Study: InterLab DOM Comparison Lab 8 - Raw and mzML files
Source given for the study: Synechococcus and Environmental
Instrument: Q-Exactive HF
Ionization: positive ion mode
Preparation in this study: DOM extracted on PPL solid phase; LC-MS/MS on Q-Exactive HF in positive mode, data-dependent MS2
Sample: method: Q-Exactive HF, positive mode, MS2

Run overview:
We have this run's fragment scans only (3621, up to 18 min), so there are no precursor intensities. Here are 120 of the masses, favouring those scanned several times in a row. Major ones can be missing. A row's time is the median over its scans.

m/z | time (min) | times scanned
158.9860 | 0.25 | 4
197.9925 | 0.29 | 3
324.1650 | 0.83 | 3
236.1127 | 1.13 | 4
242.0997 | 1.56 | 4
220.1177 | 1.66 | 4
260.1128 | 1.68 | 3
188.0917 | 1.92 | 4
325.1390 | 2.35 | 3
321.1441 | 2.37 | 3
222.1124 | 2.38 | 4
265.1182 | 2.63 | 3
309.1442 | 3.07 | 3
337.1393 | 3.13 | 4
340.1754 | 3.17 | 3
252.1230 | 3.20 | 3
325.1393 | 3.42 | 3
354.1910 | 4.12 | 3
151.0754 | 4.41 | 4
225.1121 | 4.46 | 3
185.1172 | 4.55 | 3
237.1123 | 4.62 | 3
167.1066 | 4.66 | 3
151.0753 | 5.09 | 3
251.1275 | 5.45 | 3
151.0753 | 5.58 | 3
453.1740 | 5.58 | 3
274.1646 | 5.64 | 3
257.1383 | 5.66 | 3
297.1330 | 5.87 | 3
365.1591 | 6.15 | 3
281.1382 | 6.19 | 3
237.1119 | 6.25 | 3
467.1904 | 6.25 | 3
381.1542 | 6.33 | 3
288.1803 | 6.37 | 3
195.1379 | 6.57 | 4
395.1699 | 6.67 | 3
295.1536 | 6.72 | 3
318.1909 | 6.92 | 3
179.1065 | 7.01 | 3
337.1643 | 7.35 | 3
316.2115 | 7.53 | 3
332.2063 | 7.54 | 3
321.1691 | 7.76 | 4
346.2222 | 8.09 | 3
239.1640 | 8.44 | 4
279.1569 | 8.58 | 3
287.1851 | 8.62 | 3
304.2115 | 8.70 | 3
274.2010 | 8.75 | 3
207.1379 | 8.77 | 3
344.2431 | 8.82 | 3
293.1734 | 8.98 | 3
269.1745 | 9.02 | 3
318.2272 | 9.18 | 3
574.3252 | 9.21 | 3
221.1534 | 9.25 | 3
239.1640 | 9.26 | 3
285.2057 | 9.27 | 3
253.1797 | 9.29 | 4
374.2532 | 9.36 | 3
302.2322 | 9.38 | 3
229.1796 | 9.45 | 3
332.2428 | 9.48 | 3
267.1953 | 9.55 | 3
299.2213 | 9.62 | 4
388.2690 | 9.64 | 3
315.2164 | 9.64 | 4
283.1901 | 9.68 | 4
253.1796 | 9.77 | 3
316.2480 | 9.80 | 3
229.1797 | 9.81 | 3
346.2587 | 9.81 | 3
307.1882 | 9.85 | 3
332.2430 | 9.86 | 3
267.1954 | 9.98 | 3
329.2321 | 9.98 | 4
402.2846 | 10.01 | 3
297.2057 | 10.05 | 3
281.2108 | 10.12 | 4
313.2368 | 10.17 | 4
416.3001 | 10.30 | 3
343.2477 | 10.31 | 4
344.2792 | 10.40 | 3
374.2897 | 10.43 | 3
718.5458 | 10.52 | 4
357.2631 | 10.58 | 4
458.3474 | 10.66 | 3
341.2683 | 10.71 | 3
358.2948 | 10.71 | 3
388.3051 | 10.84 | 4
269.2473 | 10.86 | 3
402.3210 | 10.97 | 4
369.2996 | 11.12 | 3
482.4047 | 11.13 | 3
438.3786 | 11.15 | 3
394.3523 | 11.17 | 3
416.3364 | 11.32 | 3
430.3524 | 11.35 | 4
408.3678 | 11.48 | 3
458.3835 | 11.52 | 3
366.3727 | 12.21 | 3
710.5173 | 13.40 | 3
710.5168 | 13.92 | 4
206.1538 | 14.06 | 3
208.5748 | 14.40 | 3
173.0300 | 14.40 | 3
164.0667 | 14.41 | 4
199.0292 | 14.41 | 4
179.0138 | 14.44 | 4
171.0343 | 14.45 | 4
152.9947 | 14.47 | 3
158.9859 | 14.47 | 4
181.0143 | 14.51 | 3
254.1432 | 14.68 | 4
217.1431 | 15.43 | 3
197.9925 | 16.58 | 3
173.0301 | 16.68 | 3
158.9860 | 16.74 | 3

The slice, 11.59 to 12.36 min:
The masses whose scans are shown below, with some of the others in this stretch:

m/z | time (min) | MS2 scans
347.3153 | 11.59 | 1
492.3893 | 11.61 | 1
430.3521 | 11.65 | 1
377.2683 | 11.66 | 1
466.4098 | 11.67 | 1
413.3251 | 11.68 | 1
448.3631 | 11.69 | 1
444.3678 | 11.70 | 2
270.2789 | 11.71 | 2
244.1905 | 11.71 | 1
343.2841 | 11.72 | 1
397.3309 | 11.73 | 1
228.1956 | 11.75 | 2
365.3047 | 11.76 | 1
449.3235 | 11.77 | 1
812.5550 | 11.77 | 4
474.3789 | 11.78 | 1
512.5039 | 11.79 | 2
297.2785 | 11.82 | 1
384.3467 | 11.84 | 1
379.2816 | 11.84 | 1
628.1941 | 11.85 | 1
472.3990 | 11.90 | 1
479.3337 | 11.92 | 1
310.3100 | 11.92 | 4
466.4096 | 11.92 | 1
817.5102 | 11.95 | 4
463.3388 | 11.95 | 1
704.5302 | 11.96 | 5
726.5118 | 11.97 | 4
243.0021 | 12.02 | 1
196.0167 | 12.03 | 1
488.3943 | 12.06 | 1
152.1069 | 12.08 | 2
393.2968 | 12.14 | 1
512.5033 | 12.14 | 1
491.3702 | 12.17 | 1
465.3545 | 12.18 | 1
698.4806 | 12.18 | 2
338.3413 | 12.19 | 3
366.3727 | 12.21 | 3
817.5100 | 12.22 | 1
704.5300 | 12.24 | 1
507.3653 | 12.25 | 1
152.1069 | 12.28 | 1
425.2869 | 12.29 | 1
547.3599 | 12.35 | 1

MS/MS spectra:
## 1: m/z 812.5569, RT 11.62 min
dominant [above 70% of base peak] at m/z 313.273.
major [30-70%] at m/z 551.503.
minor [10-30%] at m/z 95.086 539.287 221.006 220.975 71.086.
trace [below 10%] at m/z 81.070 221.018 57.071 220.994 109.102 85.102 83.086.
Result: [M+NH4]+ of SQDG 16:0_16:0, C41H78O12S (rule-based lipid annotation). The spectrum gives chain length, not branching or attachment site.
Fragment ions:
57.071 C4H9+
71.086 C5H11+
81.070 C6H9+
83.086 C6H11+
85.102 C6H13+
95.086 C7H11+
109.102 C8H13+
220.975 C6H5O7S+
220.994 C6H5O9+
313.273 C19H37O3+
551.503 C35H67O4+

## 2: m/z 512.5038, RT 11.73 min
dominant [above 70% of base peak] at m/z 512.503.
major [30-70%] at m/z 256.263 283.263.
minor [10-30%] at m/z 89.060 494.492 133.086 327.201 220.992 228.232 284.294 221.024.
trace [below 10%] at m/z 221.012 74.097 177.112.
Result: Ion formula probably C32H66NO3+. Possibly formed in the source. Estimated probability 0.82.
Fragment ions:
74.097 C4H12N+
228.232 C14H30NO+
256.263 C16H34NO+
283.263 C18H35O2+
512.503 precursor

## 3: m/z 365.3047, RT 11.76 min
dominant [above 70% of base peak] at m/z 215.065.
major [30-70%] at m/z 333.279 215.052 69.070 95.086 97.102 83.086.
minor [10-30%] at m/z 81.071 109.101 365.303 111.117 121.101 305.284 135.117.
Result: The ion is C23H41O3+. Estimated probability 0.98.
Fragment ions:
69.070 C5H9+
81.071 C6H9+
83.086 C6H11+
95.086 C7H11+
97.102 C7H13+
109.101 C8H13+
111.117 C8H15+
121.101 C9H13+
135.117 C10H15+
305.284 C21H37O+
333.279 C22H37O2+
365.303 precursor

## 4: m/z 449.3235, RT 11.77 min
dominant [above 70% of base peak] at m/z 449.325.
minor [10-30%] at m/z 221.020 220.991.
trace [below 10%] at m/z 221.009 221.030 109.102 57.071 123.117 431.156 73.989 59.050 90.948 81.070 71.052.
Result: Ion formula probably C25H46NaO5+. This ion alone may not settle the call.

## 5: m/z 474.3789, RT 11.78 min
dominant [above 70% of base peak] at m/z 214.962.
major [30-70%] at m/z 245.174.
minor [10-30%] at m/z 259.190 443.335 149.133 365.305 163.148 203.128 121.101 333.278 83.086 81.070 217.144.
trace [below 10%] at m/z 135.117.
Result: C26H52NO6+; most likely C26H48O6 as [M+NH4]+. No structure assigned. Estimated probability 0.79. Likely class: Fatty Acyls. This scan alone may not settle the call.
Fragment ions:
81.070 C6H9+
83.086 C6H11+
121.101 C9H13+
135.117 C10H15+
149.133 C11H17+
163.148 C12H19+
203.128 C10H19O4+
217.144 C11H21O4+
245.174 C13H25O4+
259.190 C14H27O4+
365.305 C23H41O3+

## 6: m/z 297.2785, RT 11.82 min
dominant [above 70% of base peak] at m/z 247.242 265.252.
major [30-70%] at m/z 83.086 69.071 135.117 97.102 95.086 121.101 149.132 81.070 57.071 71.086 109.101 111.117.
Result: Tentatively the lipid FA 18:1 methyl ester (C19H36O2, [M+H]+). Estimated probability 0.65.
Fragment ions:
57.071 C4H9+
69.071 C5H9+
71.086 C5H11+
81.070 C6H9+
83.086 C6H11+
95.086 C7H11+
97.102 C7H13+
109.101 C8H13+
111.117 C8H15+
121.101 C9H13+
135.117 C10H15+
149.132 C11H17+
247.242 C18H31+
265.252 C18H33O+

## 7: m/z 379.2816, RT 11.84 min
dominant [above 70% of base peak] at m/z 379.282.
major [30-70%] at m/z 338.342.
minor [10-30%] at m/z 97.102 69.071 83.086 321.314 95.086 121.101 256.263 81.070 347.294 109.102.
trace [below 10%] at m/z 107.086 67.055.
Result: C21H40NaO4+; most likely C21H40O4 as [M+Na]+. No structure assigned. Estimated probability 0.91. Likely class: Fatty Acyls. This ion alone may not settle the call.
Fragment ions:
67.055 C5H7+
69.071 C5H9+
81.070 C6H9+
83.086 C6H11+
95.086 C7H11+
97.102 C7H13+
107.086 C8H11+
109.102 C8H13+
121.101 C9H13+
379.282 precursor

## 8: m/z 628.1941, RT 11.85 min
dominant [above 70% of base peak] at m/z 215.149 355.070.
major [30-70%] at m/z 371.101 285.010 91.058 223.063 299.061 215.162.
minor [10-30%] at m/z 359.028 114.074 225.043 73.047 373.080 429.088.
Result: Reads as siloxane background ion. Estimated probability 0.95.

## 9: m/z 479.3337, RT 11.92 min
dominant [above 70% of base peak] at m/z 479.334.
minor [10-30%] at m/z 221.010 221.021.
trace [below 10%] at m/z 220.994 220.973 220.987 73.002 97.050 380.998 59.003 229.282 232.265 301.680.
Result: Ion formula probably C26H48NaO6+. This ion alone may not settle the call.

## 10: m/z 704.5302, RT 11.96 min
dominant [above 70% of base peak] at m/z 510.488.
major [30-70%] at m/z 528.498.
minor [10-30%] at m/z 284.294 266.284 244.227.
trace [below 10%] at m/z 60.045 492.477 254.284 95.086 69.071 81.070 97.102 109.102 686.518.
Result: [M+H]+ of C38H73NO10; a weak lead is Alpha-Galactouronosylceramide II, CCCCCCCCCCCCCCCC(O)C(COC1OC(C(=O)O)C(O)C(O)C1O)NC(=O)C(O)CCCCCCCCCCCC or something close to it. Estimated probability 0.70. Likely class: Sphingolipids.
Fragment ions:
60.045 C2H6NO+
95.086 C7H11+
244.227 C14H30NO2+
254.284 C17H36N+
266.284 C18H36N+
284.294 C18H38NO+
510.488 C32H64NO3+
528.498 C32H66NO4+

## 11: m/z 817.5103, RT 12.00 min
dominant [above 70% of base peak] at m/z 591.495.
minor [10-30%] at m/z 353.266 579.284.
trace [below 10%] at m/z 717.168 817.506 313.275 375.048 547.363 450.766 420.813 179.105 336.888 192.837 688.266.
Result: Tentatively the lipid SQDG 32:0 (C41H78O12S, [M+Na]+). Estimated probability 0.67.
Fragment ions:
313.275 C19H37O3+
353.266 C19H38NaO4+
579.284 C27H47O11S+
817.506 precursor

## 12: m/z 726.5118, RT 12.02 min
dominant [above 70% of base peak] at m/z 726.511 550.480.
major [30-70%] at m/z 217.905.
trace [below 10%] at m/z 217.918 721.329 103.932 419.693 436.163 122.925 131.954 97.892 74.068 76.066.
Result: Ion formula probably C38H73NNaO10+. This scan alone may not settle the call.

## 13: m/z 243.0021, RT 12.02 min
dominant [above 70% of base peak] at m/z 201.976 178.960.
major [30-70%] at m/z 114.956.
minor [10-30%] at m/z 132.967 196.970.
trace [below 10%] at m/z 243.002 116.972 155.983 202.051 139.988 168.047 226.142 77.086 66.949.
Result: Reads as inorganic or metal-containing ion. Estimated probability 0.80.

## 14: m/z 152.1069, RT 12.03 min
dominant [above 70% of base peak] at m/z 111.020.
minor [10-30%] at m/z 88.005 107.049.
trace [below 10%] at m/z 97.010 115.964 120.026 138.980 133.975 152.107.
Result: Ion formula probably C9H14NO+. Much of the strong signal is not assigned to this ion.

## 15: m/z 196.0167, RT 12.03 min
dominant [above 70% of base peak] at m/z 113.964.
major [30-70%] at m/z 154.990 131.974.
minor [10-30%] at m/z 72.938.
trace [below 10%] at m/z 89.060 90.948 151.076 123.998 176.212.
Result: Reads as inorganic or metal-containing ion. Estimated probability 0.80.

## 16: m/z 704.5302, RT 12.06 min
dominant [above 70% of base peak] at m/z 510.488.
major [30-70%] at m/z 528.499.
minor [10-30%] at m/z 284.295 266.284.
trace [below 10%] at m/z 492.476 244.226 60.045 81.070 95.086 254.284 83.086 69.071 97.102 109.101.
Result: [M+H]+ of C38H73NO10; a weak lead is Alpha-Galactouronosylceramide II, CCCCCCCCCCCCCCCC(O)C(COC1OC(C(=O)O)C(O)C(O)C1O)NC(=O)C(O)CCCCCCCCCCCC or something close to it. Estimated probability 0.70. Likely class: Sphingolipids.
Fragment ions:
60.045 C2H6NO+
81.070 C6H9+
95.086 C7H11+
266.284 C18H36N+
284.295 C18H38NO+
510.488 C32H64NO3+
528.499 C32H66NO4+

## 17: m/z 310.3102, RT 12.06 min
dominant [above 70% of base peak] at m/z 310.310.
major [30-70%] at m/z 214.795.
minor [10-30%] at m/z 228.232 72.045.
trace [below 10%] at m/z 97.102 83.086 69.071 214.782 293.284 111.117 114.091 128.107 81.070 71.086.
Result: The ion is C20H40NO+. Estimated probability 1.00.
Fragment ions:
69.071 C5H9+
71.086 C5H11+
72.045 C3H6NO+
81.070 C6H9+
83.086 C6H11+
97.102 C7H13+
111.117 C8H15+
114.091 C6H12NO+
128.107 C7H14NO+
228.232 C14H30NO+
293.284 C20H37O+
310.310 precursor

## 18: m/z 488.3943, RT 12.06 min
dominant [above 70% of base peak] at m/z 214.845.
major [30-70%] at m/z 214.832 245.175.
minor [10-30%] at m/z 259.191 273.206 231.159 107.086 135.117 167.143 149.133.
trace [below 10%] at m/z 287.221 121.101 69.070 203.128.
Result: Ion formula probably C27H54NO6+. Estimated probability 0.60.
Fragment ions:
69.070 C5H9+
107.086 C8H11+
121.101 C9H13+
135.117 C10H15+
149.133 C11H17+
167.143 C11H19O+
203.128 C10H19O4+
231.159 C12H23O4+
245.175 C13H25O4+
259.191 C14H27O4+
273.206 C15H29O4+

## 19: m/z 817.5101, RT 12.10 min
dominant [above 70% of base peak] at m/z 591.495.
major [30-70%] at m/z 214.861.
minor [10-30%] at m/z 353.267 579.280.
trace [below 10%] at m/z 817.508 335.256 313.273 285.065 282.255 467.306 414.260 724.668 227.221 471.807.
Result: Tentatively the lipid SQDG 32:0 (C41H78O12S, [M+Na]+). Estimated probability 0.64.
Fragment ions:
353.267 C19H38NaO4+
579.280 C25H48NaO11S+
817.508 precursor

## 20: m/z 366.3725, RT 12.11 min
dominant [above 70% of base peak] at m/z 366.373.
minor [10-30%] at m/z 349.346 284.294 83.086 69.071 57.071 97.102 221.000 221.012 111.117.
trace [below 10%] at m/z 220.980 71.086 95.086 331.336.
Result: The ion is C24H48NO+. Estimated probability 1.00. Likely class: Fatty Acyls.
Fragment ions:
57.071 C4H9+
69.071 C5H9+
71.086 C5H11+
83.086 C6H11+
95.086 C7H11+
97.102 C7H13+
111.117 C8H15+
331.336 C24H43+
366.373 precursor

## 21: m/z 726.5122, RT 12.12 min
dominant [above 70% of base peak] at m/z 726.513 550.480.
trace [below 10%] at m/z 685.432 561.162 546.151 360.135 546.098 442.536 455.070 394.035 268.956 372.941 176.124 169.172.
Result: Ion formula probably C38H73NNaO10+. This scan alone may not settle the call.

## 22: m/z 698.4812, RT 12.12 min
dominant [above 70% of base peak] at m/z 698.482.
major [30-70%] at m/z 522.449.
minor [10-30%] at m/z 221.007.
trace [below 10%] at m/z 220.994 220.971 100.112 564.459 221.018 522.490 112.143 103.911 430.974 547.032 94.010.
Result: C36H69NNaO10+; most likely C36H69NO10 as [M+Na]+. No structure assigned. This ion alone may not settle the call. Estimated probability 0.90.
Fragment ions:
100.112 C6H14N+
522.449 C30H61NNaO4+
522.490 C33H64NO3+
698.482 precursor

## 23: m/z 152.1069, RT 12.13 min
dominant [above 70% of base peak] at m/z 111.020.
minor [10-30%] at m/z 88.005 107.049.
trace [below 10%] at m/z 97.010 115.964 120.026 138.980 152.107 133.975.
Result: Ion formula probably C9H14NO+. Much of the strong signal is not assigned to this ion.

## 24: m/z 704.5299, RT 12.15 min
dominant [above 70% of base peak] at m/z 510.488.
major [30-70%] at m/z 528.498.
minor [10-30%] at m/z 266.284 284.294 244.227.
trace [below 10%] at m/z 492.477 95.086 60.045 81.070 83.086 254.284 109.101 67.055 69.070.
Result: [M+H]+ of C38H73NO10; a weak lead is Alpha-Galactouronosylceramide II, CCCCCCCCCCCCCCCC(O)C(COC1OC(C(=O)O)C(O)C(O)C1O)NC(=O)C(O)CCCCCCCCCCCC or something close to it. Estimated probability 0.70. Likely class: Sphingolipids.
Fragment ions:
60.045 C2H6NO+
81.070 C6H9+
95.086 C7H11+
244.227 C14H30NO2+
266.284 C18H36N+
284.294 C18H38NO+
492.477 C32H62NO2+
510.488 C32H64NO3+
528.498 C32H66NO4+

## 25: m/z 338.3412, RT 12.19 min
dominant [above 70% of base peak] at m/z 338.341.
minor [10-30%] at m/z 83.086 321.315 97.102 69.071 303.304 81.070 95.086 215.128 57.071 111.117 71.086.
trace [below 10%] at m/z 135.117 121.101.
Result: C22H44NO+; most likely C22H43NO as [M+H]+. No structure assigned. Estimated probability 0.95. Likely class: Fatty Acyls.
Fragment ions:
57.071 C4H9+
69.071 C5H9+
71.086 C5H11+
81.070 C6H9+
83.086 C6H11+
95.086 C7H11+
97.102 C7H13+
111.117 C8H15+
121.101 C9H13+
135.117 C10H15+
303.304 C22H39+
321.315 C22H41O+
338.341 precursor

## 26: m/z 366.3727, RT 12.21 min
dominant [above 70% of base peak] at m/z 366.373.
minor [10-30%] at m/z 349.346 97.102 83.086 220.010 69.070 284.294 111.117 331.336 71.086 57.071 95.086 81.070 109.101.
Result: The ion is C24H48NO+. Estimated probability 0.99.
Fragment ions:
57.071 C4H9+
69.070 C5H9+
71.086 C5H11+
81.070 C6H9+
83.086 C6H11+
95.086 C7H11+
97.102 C7H13+
109.101 C8H13+
111.117 C8H15+
331.336 C24H43+
366.373 precursor

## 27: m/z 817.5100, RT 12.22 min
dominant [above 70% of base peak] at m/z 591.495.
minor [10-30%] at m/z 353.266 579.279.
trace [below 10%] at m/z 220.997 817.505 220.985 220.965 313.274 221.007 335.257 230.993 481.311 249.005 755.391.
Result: Tentatively the lipid SQDG 32:0 (C41H78O12S, [M+Na]+). Estimated probability 0.67.
Fragment ions:
220.997 C3H9O9S+
313.274 C19H37O3+
353.266 C19H38NaO4+
817.505 precursor

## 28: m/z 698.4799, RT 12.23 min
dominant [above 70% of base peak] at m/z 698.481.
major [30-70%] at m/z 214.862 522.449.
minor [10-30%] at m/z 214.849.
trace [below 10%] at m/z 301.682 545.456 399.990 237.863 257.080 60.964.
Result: The ion is C36H69NNaO10+. This ion alone may not settle the call.

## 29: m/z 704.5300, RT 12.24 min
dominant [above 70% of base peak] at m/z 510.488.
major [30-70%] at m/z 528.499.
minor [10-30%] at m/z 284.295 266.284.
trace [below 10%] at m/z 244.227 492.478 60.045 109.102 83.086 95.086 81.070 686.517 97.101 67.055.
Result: [M+H]+ of C38H73NO10; a weak lead is Alpha-Galactouronosylceramide II, CCCCCCCCCCCCCCCC(O)C(COC1OC(C(=O)O)C(O)C(O)C1O)NC(=O)C(O)CCCCCCCCCCCC or something close to it. Estimated probability 0.69. Likely class: Sphingolipids.
Fragment ions:
60.045 C2H6NO+
244.227 C14H30NO2+
266.284 C18H36N+
284.295 C18H38NO+
492.478 C32H62NO2+
510.488 C32H64NO3+
528.499 C32H66NO4+

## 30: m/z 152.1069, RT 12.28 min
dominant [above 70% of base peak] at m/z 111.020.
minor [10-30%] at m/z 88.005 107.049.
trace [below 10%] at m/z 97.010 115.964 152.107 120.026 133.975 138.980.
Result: Ion formula probably C9H14NO+. Much of the strong signal is not assigned to this ion.

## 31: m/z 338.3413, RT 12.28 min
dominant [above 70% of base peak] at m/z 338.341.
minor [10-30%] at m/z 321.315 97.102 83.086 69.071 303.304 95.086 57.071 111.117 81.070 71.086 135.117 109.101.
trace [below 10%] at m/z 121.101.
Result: C22H44NO+; most likely C22H43NO as [M+H]+. No structure assigned. Estimated probability 0.95. Likely class: Fatty Acyls.
Fragment ions:
57.071 C4H9+
69.071 C5H9+
71.086 C5H11+
81.070 C6H9+
83.086 C6H11+
95.086 C7H11+
97.102 C7H13+
109.101 C8H13+
111.117 C8H15+
121.101 C9H13+
135.117 C10H15+
321.315 C22H41O+
338.341 precursor

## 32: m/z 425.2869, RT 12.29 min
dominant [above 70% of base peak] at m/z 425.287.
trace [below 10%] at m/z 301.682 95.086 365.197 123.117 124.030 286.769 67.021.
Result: Ion formula probably C22H42NaO6+.

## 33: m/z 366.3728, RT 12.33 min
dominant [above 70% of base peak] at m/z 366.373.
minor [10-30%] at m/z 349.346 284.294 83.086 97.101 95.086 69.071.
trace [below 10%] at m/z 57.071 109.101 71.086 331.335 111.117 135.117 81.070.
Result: C24H48NO+; most likely C24H47NO as [M+H]+. No structure assigned. Estimated probability 0.91. Likely class: Fatty Acyls.
Fragment ions:
57.071 C4H9+
69.071 C5H9+
71.086 C5H11+
81.070 C6H9+
83.086 C6H11+
95.086 C7H11+
97.101 C7H13+
109.101 C8H13+
111.117 C8H15+
135.117 C10H15+
349.346 C24H45O+
366.373 precursor

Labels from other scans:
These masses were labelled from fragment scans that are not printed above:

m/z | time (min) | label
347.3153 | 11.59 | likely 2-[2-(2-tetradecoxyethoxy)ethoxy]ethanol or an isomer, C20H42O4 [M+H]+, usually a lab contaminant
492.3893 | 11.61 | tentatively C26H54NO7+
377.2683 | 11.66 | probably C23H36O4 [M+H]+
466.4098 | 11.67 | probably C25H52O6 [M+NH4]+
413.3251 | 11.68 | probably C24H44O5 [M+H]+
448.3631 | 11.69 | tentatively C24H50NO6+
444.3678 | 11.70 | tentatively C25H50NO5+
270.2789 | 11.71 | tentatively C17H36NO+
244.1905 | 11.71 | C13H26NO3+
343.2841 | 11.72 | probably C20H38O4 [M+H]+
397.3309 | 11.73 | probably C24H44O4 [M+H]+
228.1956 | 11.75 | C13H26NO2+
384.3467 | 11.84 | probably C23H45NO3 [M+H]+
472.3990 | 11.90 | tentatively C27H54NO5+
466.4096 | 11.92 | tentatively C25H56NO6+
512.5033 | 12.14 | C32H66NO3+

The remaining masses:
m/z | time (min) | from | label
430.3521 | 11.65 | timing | probably [M+NH4]+ of the molecule that gives 413.3251 (C24H44O5)
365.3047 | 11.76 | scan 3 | C23H41O3+
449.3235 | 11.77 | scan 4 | tentatively C25H46NaO5+
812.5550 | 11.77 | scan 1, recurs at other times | SQDG 16:0_16:0, C41H78O12S [M+NH4]+ (perhaps background, or a peak's tail)
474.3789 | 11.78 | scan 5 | probably C26H48O6 [M+NH4]+
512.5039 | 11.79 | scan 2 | tentatively C32H66NO3+
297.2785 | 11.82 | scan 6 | tentatively FA 18:1 methyl ester, C19H36O2 [M+H]+
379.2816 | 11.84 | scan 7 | probably C21H40O4 [M+Na]+
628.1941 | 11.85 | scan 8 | probably a siloxane background ion
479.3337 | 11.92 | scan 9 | tentatively C26H48NaO6+
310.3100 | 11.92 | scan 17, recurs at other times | C20H40NO+ (perhaps background, or a peak's tail)
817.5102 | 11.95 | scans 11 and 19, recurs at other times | tentatively SQDG 32:0, C41H78O12S [M+Na]+ (perhaps background, or a peak's tail)
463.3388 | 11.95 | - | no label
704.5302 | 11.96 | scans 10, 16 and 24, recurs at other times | tentatively Alpha-Galactouronosylceramide II or an isomer, C38H73NO10 [M+H]+ (perhaps background, or a peak's tail)
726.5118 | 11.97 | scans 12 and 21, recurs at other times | tentatively C38H73NNaO10+ (perhaps background, or a peak's tail)
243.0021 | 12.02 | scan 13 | probably an inorganic or metal-containing ion
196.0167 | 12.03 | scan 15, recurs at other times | probably an inorganic or metal-containing ion (perhaps background, or a peak's tail)
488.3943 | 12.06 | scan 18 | tentatively C27H54NO6+
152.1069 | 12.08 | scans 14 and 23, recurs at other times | tentatively C9H14NO+ (the spectrum may be mixed) (perhaps background, or a peak's tail)
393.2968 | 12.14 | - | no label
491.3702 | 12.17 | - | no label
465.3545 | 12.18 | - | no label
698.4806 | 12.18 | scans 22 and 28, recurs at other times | probably C36H69NO10 [M+Na]+ (perhaps background, or a peak's tail)
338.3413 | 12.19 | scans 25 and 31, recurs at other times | probably C22H43NO [M+H]+ (perhaps background, or a peak's tail)
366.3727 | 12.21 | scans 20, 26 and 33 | probably C24H47NO [M+H]+
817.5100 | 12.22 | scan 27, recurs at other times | tentatively SQDG 32:0, C41H78O12S [M+Na]+ (perhaps background, or a peak's tail)
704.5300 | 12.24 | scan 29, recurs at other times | tentatively Alpha-Galactouronosylceramide II or an isomer, C38H73NO10 [M+H]+ (perhaps background, or a peak's tail)
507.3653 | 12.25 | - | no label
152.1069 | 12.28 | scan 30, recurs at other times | tentatively C9H14NO+ (the spectrum may be mixed) (perhaps background, or a peak's tail)
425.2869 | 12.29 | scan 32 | tentatively C22H42NaO6+
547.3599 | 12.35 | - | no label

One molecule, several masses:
- At 11.68 min, 2 masses probably come from one molecule, C24H44O5: 413.3251 [M+H]+ and 430.3521 [M+NH4]+.